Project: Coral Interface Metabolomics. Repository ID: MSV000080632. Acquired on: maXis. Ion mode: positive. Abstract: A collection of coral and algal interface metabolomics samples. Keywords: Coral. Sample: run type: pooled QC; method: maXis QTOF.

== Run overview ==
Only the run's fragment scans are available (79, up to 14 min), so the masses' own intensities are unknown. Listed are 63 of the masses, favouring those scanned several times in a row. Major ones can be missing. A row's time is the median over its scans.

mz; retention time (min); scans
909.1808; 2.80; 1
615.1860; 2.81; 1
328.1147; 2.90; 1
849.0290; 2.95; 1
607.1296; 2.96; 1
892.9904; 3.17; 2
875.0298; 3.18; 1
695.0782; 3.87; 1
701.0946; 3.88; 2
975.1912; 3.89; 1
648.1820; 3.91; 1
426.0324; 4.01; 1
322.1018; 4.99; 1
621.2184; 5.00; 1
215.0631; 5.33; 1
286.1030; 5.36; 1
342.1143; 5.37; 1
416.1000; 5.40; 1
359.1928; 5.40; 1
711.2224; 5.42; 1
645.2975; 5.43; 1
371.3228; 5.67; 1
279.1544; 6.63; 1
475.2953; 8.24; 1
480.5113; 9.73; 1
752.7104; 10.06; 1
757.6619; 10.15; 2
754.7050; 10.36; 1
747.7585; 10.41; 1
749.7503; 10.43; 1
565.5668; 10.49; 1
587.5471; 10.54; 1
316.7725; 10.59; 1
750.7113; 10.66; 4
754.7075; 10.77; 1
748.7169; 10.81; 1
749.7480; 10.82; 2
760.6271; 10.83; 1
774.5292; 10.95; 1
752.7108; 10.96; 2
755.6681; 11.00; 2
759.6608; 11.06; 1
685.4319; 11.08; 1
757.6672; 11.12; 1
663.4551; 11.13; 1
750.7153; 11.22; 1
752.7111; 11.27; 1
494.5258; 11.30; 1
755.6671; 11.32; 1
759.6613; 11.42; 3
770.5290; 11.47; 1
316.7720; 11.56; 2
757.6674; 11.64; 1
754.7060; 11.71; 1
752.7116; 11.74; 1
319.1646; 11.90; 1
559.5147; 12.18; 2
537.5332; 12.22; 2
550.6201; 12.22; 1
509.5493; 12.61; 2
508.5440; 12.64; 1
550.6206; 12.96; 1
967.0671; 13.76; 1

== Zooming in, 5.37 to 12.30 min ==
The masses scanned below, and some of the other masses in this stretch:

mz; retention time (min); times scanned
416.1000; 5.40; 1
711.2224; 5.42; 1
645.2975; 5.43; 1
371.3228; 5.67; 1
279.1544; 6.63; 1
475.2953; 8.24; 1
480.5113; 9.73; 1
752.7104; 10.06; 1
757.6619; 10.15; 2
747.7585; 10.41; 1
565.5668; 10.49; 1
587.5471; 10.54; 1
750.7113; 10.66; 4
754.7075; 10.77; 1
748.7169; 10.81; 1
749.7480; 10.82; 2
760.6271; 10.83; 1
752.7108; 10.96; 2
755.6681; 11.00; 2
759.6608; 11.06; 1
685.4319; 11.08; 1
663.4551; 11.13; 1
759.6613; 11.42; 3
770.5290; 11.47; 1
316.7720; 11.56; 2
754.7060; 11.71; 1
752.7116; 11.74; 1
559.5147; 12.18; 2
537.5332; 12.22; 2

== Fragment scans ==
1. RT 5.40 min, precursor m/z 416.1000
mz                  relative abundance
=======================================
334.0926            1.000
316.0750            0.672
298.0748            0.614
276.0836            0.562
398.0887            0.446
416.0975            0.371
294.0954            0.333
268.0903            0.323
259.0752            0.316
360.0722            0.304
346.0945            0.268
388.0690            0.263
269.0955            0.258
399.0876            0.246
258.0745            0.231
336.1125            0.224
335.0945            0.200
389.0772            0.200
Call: Mass differences fit H2O to 398.0887, C2H4 to 388.0690.

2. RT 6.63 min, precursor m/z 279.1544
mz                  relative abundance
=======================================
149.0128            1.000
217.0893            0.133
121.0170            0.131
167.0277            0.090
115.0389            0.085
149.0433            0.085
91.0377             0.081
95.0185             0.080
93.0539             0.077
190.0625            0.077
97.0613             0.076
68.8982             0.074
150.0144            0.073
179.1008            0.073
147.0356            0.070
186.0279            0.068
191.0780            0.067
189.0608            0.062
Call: Unassigned.

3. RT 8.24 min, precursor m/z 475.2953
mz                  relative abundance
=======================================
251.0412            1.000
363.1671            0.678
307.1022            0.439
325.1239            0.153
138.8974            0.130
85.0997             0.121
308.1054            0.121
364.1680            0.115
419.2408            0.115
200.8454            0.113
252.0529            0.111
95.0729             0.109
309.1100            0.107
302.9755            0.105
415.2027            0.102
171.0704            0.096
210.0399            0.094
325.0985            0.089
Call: Tentative composition C30H39N2O3+. Another ion of the same compound would help confirm this. Some main peaks are unassigned, so the spectrum may be mixed.

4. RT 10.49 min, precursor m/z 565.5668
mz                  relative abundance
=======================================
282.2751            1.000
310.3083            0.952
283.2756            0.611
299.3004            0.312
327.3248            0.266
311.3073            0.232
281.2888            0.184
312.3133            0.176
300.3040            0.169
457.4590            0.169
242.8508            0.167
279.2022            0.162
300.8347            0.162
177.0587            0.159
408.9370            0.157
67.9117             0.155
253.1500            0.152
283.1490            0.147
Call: Tentative composition C36H73N2O2+. A better scan would help confirm this. Some main peaks are unassigned, so the spectrum may be mixed.

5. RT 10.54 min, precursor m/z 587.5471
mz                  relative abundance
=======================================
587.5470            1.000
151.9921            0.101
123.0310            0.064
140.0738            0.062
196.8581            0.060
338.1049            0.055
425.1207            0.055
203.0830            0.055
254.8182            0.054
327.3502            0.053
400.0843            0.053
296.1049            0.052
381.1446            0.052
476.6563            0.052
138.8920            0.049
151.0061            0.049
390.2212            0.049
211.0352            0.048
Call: Tentative composition C36H72N2NaO2+. Another ion of the same compound would help confirm this.

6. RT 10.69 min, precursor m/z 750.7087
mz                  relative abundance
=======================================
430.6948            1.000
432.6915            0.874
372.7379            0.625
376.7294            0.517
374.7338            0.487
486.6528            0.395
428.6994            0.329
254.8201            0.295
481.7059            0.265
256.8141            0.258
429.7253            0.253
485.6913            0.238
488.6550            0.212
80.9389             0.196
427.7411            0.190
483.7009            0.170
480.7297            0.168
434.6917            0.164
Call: Unassigned.

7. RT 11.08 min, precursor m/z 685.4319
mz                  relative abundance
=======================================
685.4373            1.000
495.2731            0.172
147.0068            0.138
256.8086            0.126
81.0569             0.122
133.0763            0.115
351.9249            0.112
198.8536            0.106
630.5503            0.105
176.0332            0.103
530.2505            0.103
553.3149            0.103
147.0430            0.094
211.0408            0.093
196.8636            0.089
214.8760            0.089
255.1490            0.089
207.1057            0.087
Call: Tentative composition C42H63NaO4P+. Another ion of the same compound would help confirm this.

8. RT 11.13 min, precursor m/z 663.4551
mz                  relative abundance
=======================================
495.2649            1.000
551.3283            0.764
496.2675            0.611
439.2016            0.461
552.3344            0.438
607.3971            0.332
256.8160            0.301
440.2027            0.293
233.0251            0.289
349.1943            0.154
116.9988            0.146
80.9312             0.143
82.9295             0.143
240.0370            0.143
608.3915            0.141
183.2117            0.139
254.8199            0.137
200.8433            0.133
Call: Ion C42H64O4P+, likely [M+H]+ of C42H63O4P; structure open.

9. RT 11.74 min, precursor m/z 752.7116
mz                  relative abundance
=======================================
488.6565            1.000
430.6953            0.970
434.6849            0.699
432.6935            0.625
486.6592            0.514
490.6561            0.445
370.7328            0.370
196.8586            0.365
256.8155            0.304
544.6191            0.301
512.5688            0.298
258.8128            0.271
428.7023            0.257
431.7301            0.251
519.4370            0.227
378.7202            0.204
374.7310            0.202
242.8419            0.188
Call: Tentative composition C47H94NO5+. Some main peaks are unassigned, so the spectrum may be mixed.

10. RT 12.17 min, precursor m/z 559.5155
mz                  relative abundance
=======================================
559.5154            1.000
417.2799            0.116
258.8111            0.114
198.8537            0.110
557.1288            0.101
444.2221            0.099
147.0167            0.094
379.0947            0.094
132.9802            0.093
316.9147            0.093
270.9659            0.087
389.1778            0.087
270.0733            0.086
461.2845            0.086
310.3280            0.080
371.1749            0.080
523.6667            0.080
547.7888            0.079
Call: Tentative composition C34H68N2NaO2+. Another ion of the same compound would help confirm this.

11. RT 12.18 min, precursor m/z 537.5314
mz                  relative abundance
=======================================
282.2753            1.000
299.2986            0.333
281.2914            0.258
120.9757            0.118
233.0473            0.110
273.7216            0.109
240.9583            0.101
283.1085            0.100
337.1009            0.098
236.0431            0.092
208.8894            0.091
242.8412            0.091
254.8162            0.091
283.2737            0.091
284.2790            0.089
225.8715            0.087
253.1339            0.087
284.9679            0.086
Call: Tentative composition C34H69N2O2+. A better scan would help confirm this. Some main peaks are unassigned, so the spectrum may be mixed.

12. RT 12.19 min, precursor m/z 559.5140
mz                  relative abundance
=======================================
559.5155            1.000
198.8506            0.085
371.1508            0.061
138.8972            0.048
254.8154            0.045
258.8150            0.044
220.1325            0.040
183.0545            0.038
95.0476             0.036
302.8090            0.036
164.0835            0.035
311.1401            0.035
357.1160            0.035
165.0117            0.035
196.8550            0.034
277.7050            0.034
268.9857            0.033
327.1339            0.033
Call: Tentative composition C34H68N2NaO2+. Another ion of the same compound would help confirm this.

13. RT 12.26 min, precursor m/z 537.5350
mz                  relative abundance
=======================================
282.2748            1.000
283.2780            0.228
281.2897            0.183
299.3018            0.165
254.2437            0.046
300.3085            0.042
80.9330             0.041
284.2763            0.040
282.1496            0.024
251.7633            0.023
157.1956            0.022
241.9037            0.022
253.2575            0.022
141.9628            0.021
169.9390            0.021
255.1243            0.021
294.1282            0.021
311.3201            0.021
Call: Tentative composition C34H69N2O2+. A better scan would help confirm this. Some main peaks are unassigned, so the spectrum may be mixed.

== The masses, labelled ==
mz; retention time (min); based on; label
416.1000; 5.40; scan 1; no label
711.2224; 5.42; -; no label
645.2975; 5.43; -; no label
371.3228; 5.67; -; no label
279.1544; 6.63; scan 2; no label
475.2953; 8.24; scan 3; tentatively C30H39N2O3+ (the spectrum may be mixed)
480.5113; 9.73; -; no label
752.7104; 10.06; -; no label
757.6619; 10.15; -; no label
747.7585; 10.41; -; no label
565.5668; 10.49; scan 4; tentatively C36H73N2O2+ (the spectrum may be mixed)
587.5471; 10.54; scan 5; tentatively C36H72N2NaO2+
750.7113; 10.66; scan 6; no label
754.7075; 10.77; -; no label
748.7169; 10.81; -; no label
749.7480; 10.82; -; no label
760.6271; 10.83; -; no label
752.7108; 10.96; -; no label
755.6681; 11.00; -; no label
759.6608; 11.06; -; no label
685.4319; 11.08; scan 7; tentatively C42H63NaO4P+
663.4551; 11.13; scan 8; probably C42H63O4P [M+H]+
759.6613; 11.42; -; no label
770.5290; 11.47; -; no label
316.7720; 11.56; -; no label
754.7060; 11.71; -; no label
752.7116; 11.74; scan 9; tentatively C47H94NO5+ (the spectrum may be mixed)
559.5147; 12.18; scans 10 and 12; tentatively C34H68N2NaO2+
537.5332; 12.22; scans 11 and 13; tentatively C34H69N2O2+ (the spectrum may be mixed)